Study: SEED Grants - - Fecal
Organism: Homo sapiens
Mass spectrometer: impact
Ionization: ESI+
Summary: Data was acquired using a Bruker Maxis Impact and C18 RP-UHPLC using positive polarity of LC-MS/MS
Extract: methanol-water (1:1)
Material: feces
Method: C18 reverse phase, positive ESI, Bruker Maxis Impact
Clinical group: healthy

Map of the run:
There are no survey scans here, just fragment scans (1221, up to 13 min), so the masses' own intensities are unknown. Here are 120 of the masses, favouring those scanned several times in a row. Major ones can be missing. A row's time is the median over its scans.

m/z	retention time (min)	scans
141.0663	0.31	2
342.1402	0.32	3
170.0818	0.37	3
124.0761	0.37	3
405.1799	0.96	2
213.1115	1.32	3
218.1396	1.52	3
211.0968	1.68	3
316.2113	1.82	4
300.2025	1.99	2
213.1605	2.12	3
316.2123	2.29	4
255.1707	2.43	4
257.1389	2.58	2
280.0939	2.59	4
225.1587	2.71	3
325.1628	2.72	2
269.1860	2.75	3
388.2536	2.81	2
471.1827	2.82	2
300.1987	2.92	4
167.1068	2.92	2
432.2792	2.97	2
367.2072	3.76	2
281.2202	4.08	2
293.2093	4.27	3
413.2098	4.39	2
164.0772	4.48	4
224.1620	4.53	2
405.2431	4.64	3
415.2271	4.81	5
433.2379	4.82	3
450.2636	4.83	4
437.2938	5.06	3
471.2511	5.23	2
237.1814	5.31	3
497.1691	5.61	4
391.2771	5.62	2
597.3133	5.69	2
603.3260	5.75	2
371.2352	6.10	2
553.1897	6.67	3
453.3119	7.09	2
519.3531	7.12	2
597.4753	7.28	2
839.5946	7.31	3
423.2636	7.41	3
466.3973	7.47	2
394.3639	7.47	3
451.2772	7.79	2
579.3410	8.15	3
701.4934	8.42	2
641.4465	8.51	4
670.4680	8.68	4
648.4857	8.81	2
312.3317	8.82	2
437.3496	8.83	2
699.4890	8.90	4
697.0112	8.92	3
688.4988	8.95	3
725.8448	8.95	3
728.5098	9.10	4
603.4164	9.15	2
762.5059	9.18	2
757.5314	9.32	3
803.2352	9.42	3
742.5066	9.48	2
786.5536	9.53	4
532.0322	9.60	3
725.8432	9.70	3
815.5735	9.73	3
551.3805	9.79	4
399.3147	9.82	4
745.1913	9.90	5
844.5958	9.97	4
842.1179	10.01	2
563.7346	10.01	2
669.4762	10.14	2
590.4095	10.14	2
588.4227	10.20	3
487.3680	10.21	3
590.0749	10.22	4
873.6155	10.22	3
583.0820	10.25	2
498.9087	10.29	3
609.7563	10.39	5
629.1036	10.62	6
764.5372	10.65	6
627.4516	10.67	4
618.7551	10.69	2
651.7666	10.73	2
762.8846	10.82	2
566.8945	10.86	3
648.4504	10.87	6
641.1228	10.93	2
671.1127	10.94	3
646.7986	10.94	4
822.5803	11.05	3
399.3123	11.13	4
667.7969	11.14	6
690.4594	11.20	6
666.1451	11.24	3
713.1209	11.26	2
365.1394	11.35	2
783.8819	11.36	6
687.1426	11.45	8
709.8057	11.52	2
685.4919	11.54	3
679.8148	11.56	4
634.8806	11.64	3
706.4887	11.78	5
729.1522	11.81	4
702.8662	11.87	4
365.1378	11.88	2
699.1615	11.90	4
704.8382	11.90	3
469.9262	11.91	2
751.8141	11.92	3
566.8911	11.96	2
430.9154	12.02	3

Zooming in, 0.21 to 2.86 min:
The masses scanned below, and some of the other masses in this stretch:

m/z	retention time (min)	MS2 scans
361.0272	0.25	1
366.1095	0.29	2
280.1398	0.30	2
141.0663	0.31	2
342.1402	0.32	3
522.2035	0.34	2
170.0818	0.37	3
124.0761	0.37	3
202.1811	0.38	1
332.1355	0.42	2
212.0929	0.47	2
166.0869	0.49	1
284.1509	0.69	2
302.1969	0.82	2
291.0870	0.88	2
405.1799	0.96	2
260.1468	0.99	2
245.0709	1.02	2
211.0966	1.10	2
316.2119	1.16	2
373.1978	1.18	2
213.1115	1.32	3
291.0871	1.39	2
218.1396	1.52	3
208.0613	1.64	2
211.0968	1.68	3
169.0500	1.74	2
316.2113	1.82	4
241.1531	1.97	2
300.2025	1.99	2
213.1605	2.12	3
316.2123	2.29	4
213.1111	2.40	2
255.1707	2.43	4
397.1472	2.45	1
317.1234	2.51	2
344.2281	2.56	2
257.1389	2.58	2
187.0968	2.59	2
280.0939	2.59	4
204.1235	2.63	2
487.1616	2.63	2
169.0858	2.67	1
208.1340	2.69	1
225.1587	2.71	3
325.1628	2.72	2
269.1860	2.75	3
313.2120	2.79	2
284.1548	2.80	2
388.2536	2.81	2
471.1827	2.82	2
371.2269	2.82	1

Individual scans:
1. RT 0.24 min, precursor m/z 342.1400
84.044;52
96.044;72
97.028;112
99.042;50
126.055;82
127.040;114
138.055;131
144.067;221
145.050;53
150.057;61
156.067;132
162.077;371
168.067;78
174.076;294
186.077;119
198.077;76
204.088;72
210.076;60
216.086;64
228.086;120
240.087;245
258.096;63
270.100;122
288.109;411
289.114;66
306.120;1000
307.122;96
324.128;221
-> Likely formula C12H23NO10 ([M+H]+, ion C12H24NO10+). (p = 0.97).
Peak formulas, by exact mass: 84.044 = C4H6NO+; 96.044 = C5H6NO+; 97.028 = C5H5O2+; 126.055 = C6H8NO2+; 127.040 = C6H7O3+; 138.055 = C7H8NO2+; 144.067 = C6H10NO3+ (C6H14O7 lost); 145.050 = C6H9O4+ (C6H15NO6 lost); 150.057 = C8H8NO2+; 156.067 = C7H10NO3+; 162.077 = C6H12NO4+ (C6H12O6 lost); 168.067 = C8H10NO3+; 174.076 = C7H12NO4+ (C5H12O6 lost); 186.077 = C8H12NO4+; 198.077 = C9H12NO4+; 204.088 = C8H14NO5+ (C4H10O5 lost); 210.076 = C10H12NO4+; 216.086 = C9H14NO5+; 228.086 = C10H14NO5+; 240.087 = C11H14NO5+; 258.096 = C11H16NO6+; 270.100 = C12H16NO6+; 288.109 = C12H18NO7+ (3 H2O lost); 306.120 = C12H20NO8+ (2 H2O lost); 324.128 = C12H22NO9+ (H2O lost)

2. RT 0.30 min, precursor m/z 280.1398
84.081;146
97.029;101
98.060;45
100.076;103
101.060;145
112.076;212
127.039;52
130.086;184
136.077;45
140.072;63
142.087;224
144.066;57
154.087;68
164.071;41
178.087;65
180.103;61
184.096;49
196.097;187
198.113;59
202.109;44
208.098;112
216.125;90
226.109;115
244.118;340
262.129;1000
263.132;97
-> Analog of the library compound (CC(CO)NC(C=O)C(O)C(O)C(O)CO); mass difference +42.0106, +C2H2O. (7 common, 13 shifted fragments) Formula C11H21NO7, [M+H]+. Treat the relationship as a lead only.
Peak formulas, by exact mass: 84.081 = C5H10N+ (C6H12O7 lost); 97.029 = C5H5O2+; 98.060 = C5H8NO+ (C6H14O6 lost); 100.076 = C5H10NO+ (C6H12O6 lost); 112.076 = C6H10NO+ (C5H12O6 lost); 127.039 = C6H7O3+; 130.086 = C6H12NO2+ (C5H10O5 lost); 140.072 = C7H10NO2+; 142.087 = C7H12NO2+ (C4H10O5 lost); 144.066 = C6H10NO3+ (C5H12O4 lost); 154.087 = C8H12NO2+; 180.103 = C10H14NO2+; 184.096 = C9H14NO3+; 196.097 = C10H14NO3+; 198.113 = C10H16NO3+; 202.109 = C9H16NO4+ (C2H6O3 lost); 208.098 = C11H14NO3+; 216.125 = C10H18NO4+ (CH2O2 + H2O lost); 226.109 = C11H16NO4+ (3 H2O lost); 244.118 = C11H18NO5+ (2 H2O lost); 262.129 = C11H20NO6+ (H2O lost)

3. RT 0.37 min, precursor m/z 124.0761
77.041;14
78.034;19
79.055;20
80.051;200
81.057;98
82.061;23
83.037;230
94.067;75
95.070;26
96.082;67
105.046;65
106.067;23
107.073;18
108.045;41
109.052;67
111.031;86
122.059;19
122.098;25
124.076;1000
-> Likely formula C7H9NO ([M+H]+, ion C7H10NO+). (p = 0.98). Class: Pyridines and derivatives.
Peak formulas, by exact mass: 78.034 = C5H4N+ (C2H6O lost); 79.055 = C6H7+ (CH3NO lost); 80.051 = C5H6N+ (C2H4O lost); 94.067 = C6H8N+ (CH2O lost); 96.082 = C6H10N+ (CO lost); 106.067 = C7H8N+ (H2O lost); 108.045 = C6H6NO+ (CH4 lost); 124.076 = C7H10NO+ (precursor)

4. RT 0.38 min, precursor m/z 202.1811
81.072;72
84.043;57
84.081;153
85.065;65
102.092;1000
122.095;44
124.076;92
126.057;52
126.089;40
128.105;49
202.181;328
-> C11H23NO2, [M+H]+: 4-Hydroxy-1-(2-hydroxyethyl)-2,2,6,6-tetramethylpiperidine or an isomer (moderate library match). CC1(C)CC(O)CC(C)(C)N1CCO.
Peak formulas, by exact mass: 81.072 = C6H9+; 84.081 = C5H10N+ (C6H14O2 lost); 85.065 = C5H9O+ (C6H15NO lost); 102.092 = C5H12NO+ (C6H12O lost); 202.181 = C11H24NO2+ (precursor)

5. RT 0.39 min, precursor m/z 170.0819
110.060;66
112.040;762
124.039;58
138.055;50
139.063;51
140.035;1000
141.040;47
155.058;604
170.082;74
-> Level 3: related to the [M+H]+ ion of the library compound, COC(=O)c1ccc(O)cn1, with +CH4 (+16.0313 Da). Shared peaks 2, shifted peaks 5. Likely C8H11NO3, observed as [M+H]+. The formula is firmer than the structure.
Peak formulas, by exact mass: 110.060 = C6H8NO+ (C2H4O2 lost); 112.040 = C5H6NO2+ (C3H6O lost); 138.055 = C7H8NO2+ (CH4O lost); 140.035 = C6H6NO3+ (C2H6 lost); 170.082 = C8H12NO3+ (precursor)

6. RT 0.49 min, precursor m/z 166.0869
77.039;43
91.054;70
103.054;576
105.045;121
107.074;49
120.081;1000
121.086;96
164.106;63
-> [M+H]+ of C9H11NO2: Phenylalanine, NC(Cc1ccccc1)C(=O)O. (p = 0.91).
Candidates for C9H11NO2 [M+H]+, with the chance of each: Phenylalanine, NC(Cc1ccccc1)C(=O)O 0.91; something else 0.09
Peak formulas, by exact mass: 77.039 = C6H5+ phenyl; 91.054 = C7H7+ benzyl/tropylium; 103.054 = C8H7+ (CH5NO2 lost); 120.081 = C8H10N+ phenylalanine immonium

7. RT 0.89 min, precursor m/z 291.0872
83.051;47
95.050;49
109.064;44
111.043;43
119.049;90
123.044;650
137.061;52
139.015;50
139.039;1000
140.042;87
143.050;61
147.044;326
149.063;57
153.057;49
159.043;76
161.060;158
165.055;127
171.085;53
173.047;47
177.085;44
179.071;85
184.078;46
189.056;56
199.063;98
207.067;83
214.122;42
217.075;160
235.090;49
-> C15H14O6, [M+H]+: epicatechin or an isomer (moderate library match). Oc1cc(O)c2c(c1)OC(c1ccc(O)c(O)c1)C(O)C2 The isomer 3`,4,4`,5,7-Pentahydroxyflavan (Oc1cc(O)c2c(c1)OC(c1ccc(O)c(O)c1)CC2O) fits about as well.
Peak formulas, by exact mass: 83.051 = C5H7O+; 95.050 = C6H7O+ (C9H8O5 lost); 119.049 = C8H7O+ (C7H8O5 lost); 123.044 = C7H7O2+ (C8H8O4 lost); 137.061 = C8H9O2+ (C7H6O4 lost); 139.039 = C7H7O3+ (C8H8O3 lost); 143.050 = C10H7O+ (C5H8O5 lost); 147.044 = C9H7O2+ (C6H8O4 lost); 153.057 = C8H9O3+ (C7H6O3 lost); 161.060 = C10H9O2+ (C5H6O4 lost); 165.055 = C9H9O3+ (C6H6O3 lost); 179.071 = C10H11O3+ (C5H4O3 lost); 189.056 = C11H9O3+ (C4H6O3 lost); 207.067 = C11H11O4+ (C4H4O2 lost)

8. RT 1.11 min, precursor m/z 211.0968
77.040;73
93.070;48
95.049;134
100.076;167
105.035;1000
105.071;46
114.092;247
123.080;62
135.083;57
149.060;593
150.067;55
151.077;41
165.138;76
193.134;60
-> Likely formula C11H14O4 ([M+H]+, ion C11H15O4+). (p = 0.92).
Candidates for C11H14O4 [M+H]+, with the chance of each: 2-(2-Hydroxyethoxy)ethyl benzoate, O=C(OCCOCCO)c1ccccc1 0.29; 2-(methoxymethoxy)ethyl benzoate, COCOCCOC(=O)c1ccccc1 0.23; something else 0.48
Peak formulas, by exact mass: 77.040 = C6H5+ (C5H10O4 lost); 93.070 = C7H9+ (C4H6O4 lost); 95.049 = C6H7O+ (C5H8O3 lost); 105.035 = C7H5O+ (C4H10O3 lost); 105.071 = C8H9+ (C3H6O4 lost); 123.080 = C8H11O+ (C3H4O3 lost); 135.083 = C9H11O+ (C2H4O3 lost); 149.060 = C9H9O2+ (C2H6O2 lost); 151.077 = C9H11O2+ (C2H4O2 lost)

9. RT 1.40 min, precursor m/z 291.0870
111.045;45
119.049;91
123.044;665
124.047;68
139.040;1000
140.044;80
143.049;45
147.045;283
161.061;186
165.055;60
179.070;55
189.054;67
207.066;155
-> Putatively epicatechin (C15H14O6, [M+H]+): Oc1cc(O)c2c(c1)OC(c1ccc(O)c(O)c1)C(O)C2 Could also be 3`,4,4`,5,7-Pentahydroxyflavan (Oc1cc(O)c2c(c1)OC(c1ccc(O)c(O)c1)CC2O).
Peak formulas, by exact mass: 111.045 = C6H7O2+ (C9H8O4 lost); 119.049 = C8H7O+ (C7H8O5 lost); 123.044 = C7H7O2+ (C8H8O4 lost); 139.040 = C7H7O3+ (C8H8O3 lost); 143.049 = C10H7O+ (C5H8O5 lost); 147.045 = C9H7O2+ (C6H8O4 lost); 161.061 = C10H9O2+ (C5H6O4 lost); 165.055 = C9H9O3+ (C6H6O3 lost); 179.070 = C10H11O3+ (C5H4O3 lost); 189.054 = C11H9O3+ (C4H6O3 lost); 207.066 = C11H11O4+ (C4H4O2 lost)

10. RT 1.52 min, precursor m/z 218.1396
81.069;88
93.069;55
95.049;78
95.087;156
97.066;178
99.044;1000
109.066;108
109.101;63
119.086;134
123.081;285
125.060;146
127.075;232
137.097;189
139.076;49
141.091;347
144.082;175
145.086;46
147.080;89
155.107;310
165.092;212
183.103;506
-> Likely formula C10H16O4 ([M+NH4]+, ion C10H20NO4+). (p = 0.97).
Candidates for C10H16O4 [M+NH4]+, with the chance of each: 6,9-dioxo-decanoic acid, CC(=O)CCC(=O)CCCCC(=O)O 0.32; 4-acetyl-4-hydroxyoctane-2,7-dione, CC(=O)CCC(O)(CC(C)=O)C(C)=O 0.03; something else 0.65
Peak formulas, by exact mass: 81.069 = C6H9+ (C4H11NO4 lost); 93.069 = C7H9+; 95.049 = C6H7O+; 95.087 = C7H11+ (C3H9NO4 lost); 97.066 = C6H9O+ (C4H11NO3 lost); 99.044 = C5H7O2+ (C5H13NO2 lost); 109.066 = C7H9O+; 109.101 = C8H13+ (C2H7NO4 lost); 119.086 = C9H11+; 123.081 = C8H11O+; 125.060 = C7H9O2+; 127.075 = C7H11O2+ (C3H9NO2 lost); 137.097 = C9H13O+; 139.076 = C8H11O2+; 141.091 = C8H13O2+ (C2H7NO2 lost); 147.080 = C10H11O+; 155.107 = C9H15O2+ (CH5NO2 lost); 165.092 = C10H13O2+ (2 H2O + NH3 lost); 183.103 = C10H15O3+ (H2O + NH3 lost)

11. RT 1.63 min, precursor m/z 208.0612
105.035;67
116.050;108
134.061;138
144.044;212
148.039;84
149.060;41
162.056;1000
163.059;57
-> Likely formula C10H9NO4 ([M+H]+, ion C10H10NO4+). (p = 0.99).
Candidates for C10H9NO4 [M+H]+, with the chance of each: 2-(7-hydroxy-2-oxo-1,3-dihydroindol-3-yl)acetic acid, O=C(O)CC1C(=O)Nc2c(O)cccc21 0.14; 2-(6-hydroxy-2-oxo-1,3-dihydroindol-3-yl)acetic acid, O=C(O)CC1C(=O)Nc2cc(O)ccc21 0.05; 2-(5-hydroxy-2-oxo-1,3-dihydroindol-3-yl)acetic acid, O=C(O)CC1C(=O)Nc2ccc(O)cc21 (in silico) 0.03; something else 0.78
Peak formulas, by exact mass: 105.035 = C7H5O+ (C3H5NO3 lost); 116.050 = C8H6N+ (C2H4O4 lost); 134.061 = C8H8NO+ (C2H2O3 lost); 144.044 = C9H6NO+ (CH2O2 + H2O lost); 148.039 = C8H6NO2+ (C2H4O2 lost); 149.060 = C9H9O2+ (CHNO2 lost); 162.056 = C9H8NO2+ (CH2O2 lost)

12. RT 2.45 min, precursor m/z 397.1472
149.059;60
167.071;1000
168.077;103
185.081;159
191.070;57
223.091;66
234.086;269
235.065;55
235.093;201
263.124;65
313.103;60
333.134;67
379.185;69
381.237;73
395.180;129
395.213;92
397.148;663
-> Likely formula C17H26O9 ([M+Na]+, ion C17H26NaO9+). (p = 0.94).
Peak formulas, by exact mass: 167.071 = C9H11O3+; 235.093 = C11H16NaO4+ (C6H10O5 lost); 263.124 = C13H20NaO4+ (C4H6O5 lost); 333.134 = C16H22NaO6+ (CH2O2 + H2O lost); 397.148 = C17H26NaO9+ (precursor)

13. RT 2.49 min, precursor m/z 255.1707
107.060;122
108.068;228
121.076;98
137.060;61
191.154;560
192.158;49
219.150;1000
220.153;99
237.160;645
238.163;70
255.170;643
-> Likely formula C13H22N2O3 ([M+H]+, ion C13H23N2O3+). (p = 0.70).
Candidates for C13H22N2O3 [M+H]+, with the chance of each: O=C(O)CCCCCCCCC(O)c1cnc[nH]1 (in silico) 0.11; something else 0.89
Peak formulas, by exact mass: 107.060 = C6H7N2+ (C7H16O3 lost); 121.076 = C7H9N2+ (C6H14O3 lost); 137.060 = C8H9O2+ (C5H14N2O lost); 191.154 = C12H19N2+ (CH2O2 + H2O lost); 219.150 = C13H19N2O+ (2 H2O lost); 237.160 = C13H21N2O2+ (H2O lost); 255.170 = C13H23N2O3+ (precursor)

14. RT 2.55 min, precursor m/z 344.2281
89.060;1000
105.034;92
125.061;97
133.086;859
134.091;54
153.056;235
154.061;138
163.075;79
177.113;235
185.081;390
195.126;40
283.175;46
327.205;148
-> [M+NH4]+ of C14H30O8: heptaethylene glycol, OCCOCCOCCOCCOCCOCCOCCO. (p = 0.90). Class: Organooxygen compounds.
Candidates for C14H30O8 [M+NH4]+, with the chance of each: heptaethylene glycol, OCCOCCOCCOCCOCCOCCOCCO 0.90; something else 0.10
Peak formulas, by exact mass: 89.060 = C4H9O2+; 105.034 = C7H5O+; 125.061 = C7H9O2+; 133.086 = C6H13O3+; 153.056 = C8H9O3+; 163.075 = C10H11O2+; 177.113 = C8H17O4+; 185.081 = C9H13O4+; 283.175 = C12H27O7+ (C2H7NO lost); 327.205 = C14H31O8+ (NH3 lost)

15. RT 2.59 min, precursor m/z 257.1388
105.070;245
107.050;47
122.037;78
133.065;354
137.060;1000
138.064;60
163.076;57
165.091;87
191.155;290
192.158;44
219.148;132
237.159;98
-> Likely formula C13H20O5 ([M+H]+, ion C13H21O5+). (p = 0.94).
Candidates for C13H20O5 [M+H]+, with the chance of each: 2-[4-(3-Hydroxypropyl)-2-methoxyphenoxy]-1,3-propanediol, COc1cc(CCCO)ccc1OC(CO)CO 0.50; something else 0.50
Peak formulas, by exact mass: 105.070 = C8H9+ (C5H12O5 lost); 107.050 = C7H7O+ (C6H14O4 lost); 133.065 = C9H9O+; 137.060 = C8H9O2+ (C5H12O3 lost); 163.076 = C10H11O2+; 165.091 = C10H13O2+ (C3H8O3 lost)

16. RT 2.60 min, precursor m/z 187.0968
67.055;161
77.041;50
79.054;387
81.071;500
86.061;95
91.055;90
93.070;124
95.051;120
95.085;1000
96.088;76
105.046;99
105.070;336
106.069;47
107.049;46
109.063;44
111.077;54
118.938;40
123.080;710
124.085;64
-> Likely formula C9H14O4 ([M+H]+, ion C9H15O4+). (p = 0.98).
Peak formulas, by exact mass: 67.055 = C5H7+ (C4H8O4 lost); 79.054 = C6H7+ (C3H8O4 lost); 81.071 = C6H9+ (C3H6O4 lost); 91.055 = C7H7+; 93.070 = C7H9+ (C2H6O4 lost); 95.051 = C6H7O+ (C3H8O3 lost); 95.085 = C7H11+ (C2H4O4 lost); 105.070 = C8H9+; 107.049 = C7H7O+; 109.063 = C7H9O+ (C2H6O3 lost); 123.080 = C8H11O+ (CH2O2 + H2O lost)

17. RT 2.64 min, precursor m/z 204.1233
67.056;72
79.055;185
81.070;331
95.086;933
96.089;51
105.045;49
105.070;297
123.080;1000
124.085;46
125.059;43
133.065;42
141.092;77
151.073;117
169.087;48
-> Appears at about the same time as scan 16, and the two masses fit one molecule, C9H14O4, as [M+H]+ there and [M+NH4]+ here. The ion is then C9H18NO4+.
Peak formulas, by exact mass: 67.056 = C5H7+ (C4H11NO4 lost); 79.055 = C6H7+; 81.070 = C6H9+ (C3H9NO4 lost); 95.086 = C7H11+ (C2H7NO4 lost); 105.070 = C8H9+; 123.080 = C8H11O+; 125.059 = C7H9O2+; 133.065 = C9H9O+; 141.092 = C8H13O2+ (CH5NO2 lost); 169.087 = C9H13O3+ (H2O + NH3 lost)

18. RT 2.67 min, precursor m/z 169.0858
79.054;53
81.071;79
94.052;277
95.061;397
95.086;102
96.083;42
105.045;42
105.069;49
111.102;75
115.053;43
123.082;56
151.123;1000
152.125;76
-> The ion is C9H13O3+. This scan alone may not settle the call. Some main peaks are unassigned, so the spectrum may be mixed.

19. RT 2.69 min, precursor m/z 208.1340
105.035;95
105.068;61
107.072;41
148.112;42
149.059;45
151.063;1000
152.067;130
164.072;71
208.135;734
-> The ion is C12H18NO2+. (p = 0.91).
Peak formulas, by exact mass: 105.035 = C7H5O+ (C5H13NO lost); 105.068 = C8H9+ (C4H9NO2 lost); 148.112 = C10H14N+ (C2H4O2 lost); 149.059 = C9H9O2+ (C3H9N lost); 164.072 = C9H10NO2+ (C3H8 lost); 208.135 = C12H18NO2+ (precursor)

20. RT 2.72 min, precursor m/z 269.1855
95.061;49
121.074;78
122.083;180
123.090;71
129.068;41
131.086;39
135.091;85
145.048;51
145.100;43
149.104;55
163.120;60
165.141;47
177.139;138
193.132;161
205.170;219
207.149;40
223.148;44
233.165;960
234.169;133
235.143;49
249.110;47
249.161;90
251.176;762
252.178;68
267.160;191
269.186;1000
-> Best ion formula, uncertain: C14H25N2O3+. (p = 0.60).
Peak formulas, by exact mass: 95.061 = C5H7N2+ (C9H18O3 lost); 122.083 = C4H12NO3+ (C10H13N lost); 123.090 = C7H11N2+ (C7H14O3 lost); 129.068 = C5H9N2O2+ (C9H16O lost); 131.086 = C10H11+; 135.091 = C8H11N2+ (C6H14O3 lost); 145.100 = C11H13+; 165.141 = C10H17N2+ (C4H8O3 lost); 177.139 = C11H17N2+ (C3H8O3 lost); 193.132 = C11H17N2O+ (C3H8O2 lost); 205.170 = C13H21N2+ (CH2O2 + H2O lost); 207.149 = C12H19N2O+ (C2H6O2 lost); 233.165 = C14H21N2O+ (2 H2O lost); 235.143 = C13H19N2O2+; 251.176 = C14H23N2O2+ (H2O lost); 269.186 = C14H25N2O3+ (precursor)

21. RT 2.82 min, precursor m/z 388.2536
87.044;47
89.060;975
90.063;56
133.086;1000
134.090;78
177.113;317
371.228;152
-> [M+NH4]+ of C16H34O9, probably Octaethylene glycol, OCCOCCOCCOCCOCCOCCOCCOCCO. (p = 0.89). Class: Organooxygen compounds.
Candidates for C16H34O9 [M+NH4]+, with the chance of each: Octaethylene glycol, OCCOCCOCCOCCOCCOCCOCCOCCO 0.89; something else 0.11
Peak formulas, by exact mass: 87.044 = C4H7O2+; 89.060 = C4H9O2+; 133.086 = C6H13O3+; 177.113 = C8H17O4+; 371.228 = C16H35O9+ (NH3 lost)

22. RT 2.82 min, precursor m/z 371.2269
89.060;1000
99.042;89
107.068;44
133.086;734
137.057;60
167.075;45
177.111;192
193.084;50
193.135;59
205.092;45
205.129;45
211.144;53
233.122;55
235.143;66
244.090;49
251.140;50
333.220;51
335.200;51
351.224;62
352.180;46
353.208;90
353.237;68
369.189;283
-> Comes out with scan 21, and the two masses fit one molecule, C16H34O9, as [M+NH4]+ there and [M+H]+ here. [M+H]+ of C16H34O9; best candidate, uncertain: Octaethylene glycol, OCCOCCOCCOCCOCCOCCOCCOCCO. This scan alone may not settle the call. (p = 0.64).
Candidates for C16H34O9 [M+H]+, with the chance of each: Octaethylene glycol, OCCOCCOCCOCCOCCOCCOCCOCCO 0.64; something else 0.36
Peak formulas, by exact mass: 89.060 = C4H9O2+; 99.042 = C5H7O2+; 133.086 = C6H13O3+; 177.111 = C8H17O4+ (C8H18O5 lost)

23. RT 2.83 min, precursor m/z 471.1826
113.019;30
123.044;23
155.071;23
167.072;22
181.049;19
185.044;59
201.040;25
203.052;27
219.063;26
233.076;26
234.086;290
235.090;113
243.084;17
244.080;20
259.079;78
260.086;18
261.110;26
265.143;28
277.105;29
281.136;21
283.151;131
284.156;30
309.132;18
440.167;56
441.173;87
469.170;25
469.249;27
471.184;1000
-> Likely formula C20H32O11 ([M+Na]+, ion C20H32NaO11+). (p = 0.97).
Candidates for C20H32O11 [M+Na]+, with the chance of each: COc1cc(CCCO)cc(OC)c1OC(CO)COC1OC(CO)C(O)C(O)C1O (in silico) 0.16; COc1cc(OC(CO)COC2OC(CO)C(O)C(O)C2O)c(OC)cc1CCCO 0.08; something else 0.76
Peak formulas, by exact mass: 123.044 = C7H7O2+; 155.071 = C8H11O3+; 167.072 = C9H11O3+; 201.040 = C8H9O6+; 219.063 = C10H12NaO4+; 261.110 = C13H18NaO4+; 277.105 = C13H18NaO5+ (C7H14O6 lost); 309.132 = C14H22NaO6+ (C6H10O5 lost); 441.173 = C19H30NaO10+ (CH2O lost); 471.184 = C20H32NaO11+ (precursor)

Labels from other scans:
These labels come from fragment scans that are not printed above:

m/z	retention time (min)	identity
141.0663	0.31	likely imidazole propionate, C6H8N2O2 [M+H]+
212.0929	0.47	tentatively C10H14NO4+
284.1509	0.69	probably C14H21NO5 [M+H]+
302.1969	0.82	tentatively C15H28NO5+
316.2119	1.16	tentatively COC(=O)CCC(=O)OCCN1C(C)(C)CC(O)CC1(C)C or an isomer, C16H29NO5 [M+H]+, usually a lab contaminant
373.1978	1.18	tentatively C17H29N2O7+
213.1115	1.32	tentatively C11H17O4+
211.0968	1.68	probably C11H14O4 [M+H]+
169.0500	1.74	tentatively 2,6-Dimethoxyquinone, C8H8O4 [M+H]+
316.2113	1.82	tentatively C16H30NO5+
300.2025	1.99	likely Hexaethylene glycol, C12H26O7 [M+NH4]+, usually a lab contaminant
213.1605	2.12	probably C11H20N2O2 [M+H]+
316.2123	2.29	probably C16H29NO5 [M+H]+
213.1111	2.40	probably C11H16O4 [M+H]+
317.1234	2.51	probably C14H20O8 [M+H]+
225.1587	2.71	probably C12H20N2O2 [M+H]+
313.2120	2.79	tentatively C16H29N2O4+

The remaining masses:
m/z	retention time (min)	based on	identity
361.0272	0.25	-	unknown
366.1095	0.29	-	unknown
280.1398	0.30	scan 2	probably C11H21NO7 [M+H]+
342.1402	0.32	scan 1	probably C12H23NO10 [M+H]+
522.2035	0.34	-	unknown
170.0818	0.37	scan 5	probably C8H11NO3 [M+H]+
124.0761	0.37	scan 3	probably C7H9NO [M+H]+
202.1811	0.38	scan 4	tentatively 4-Hydroxy-1-(2-hydroxyethyl)-2,2,6,6-tetramethylpiperidine or an isomer, C11H23NO2 [M+H]+, usually a lab contaminant
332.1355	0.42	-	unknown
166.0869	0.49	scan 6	Phenylalanine, C9H11NO2 [M+H]+
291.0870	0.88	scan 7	tentatively epicatechin or an isomer, C15H14O6 [M+H]+
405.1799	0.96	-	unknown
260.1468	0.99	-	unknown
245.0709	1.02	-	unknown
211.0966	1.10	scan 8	probably C11H14O4 [M+H]+
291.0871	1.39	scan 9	putatively epicatechin or an isomer, C15H14O6 [M+H]+
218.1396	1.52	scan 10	probably C10H16O4 [M+NH4]+
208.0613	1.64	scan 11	probably C10H9NO4 [M+H]+
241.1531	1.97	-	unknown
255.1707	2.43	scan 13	probably C13H22N2O3 [M+H]+
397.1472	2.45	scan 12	probably C17H26O9 [M+Na]+
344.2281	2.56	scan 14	heptaethylene glycol, C14H30O8 [M+NH4]+, usually a lab contaminant
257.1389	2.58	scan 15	probably C13H20O5 [M+H]+
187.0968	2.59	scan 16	probably C9H14O4 [M+H]+
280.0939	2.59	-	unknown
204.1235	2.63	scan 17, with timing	probably [M+NH4]+ of the molecule that gives 187.0968 (C9H14O4)
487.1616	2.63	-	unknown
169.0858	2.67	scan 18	probably C9H13O3+ (the spectrum may be mixed)
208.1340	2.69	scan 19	C12H18NO2+
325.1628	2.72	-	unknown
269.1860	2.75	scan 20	tentatively C14H25N2O3+
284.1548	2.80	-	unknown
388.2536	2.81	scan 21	likely Octaethylene glycol, C16H34O9 [M+NH4]+, usually a lab contaminant
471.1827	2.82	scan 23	probably C20H32O11 [M+Na]+
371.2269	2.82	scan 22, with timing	probably [M+H]+ of the molecule that gives 388.2536 (likely Octaethylene glycol), usually a lab contaminant

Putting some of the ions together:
- At 2.59 min, 2 masses probably come from one molecule, C9H14O4: 187.0968 [M+H]+ and 204.1235 [M+NH4]+.
- At 2.81 min, 2 masses probably come from one molecule, likely Octaethylene glycol (C16H34O9), usually a lab contaminant: 388.2536 [M+NH4]+ and 371.2269 [M+H]+.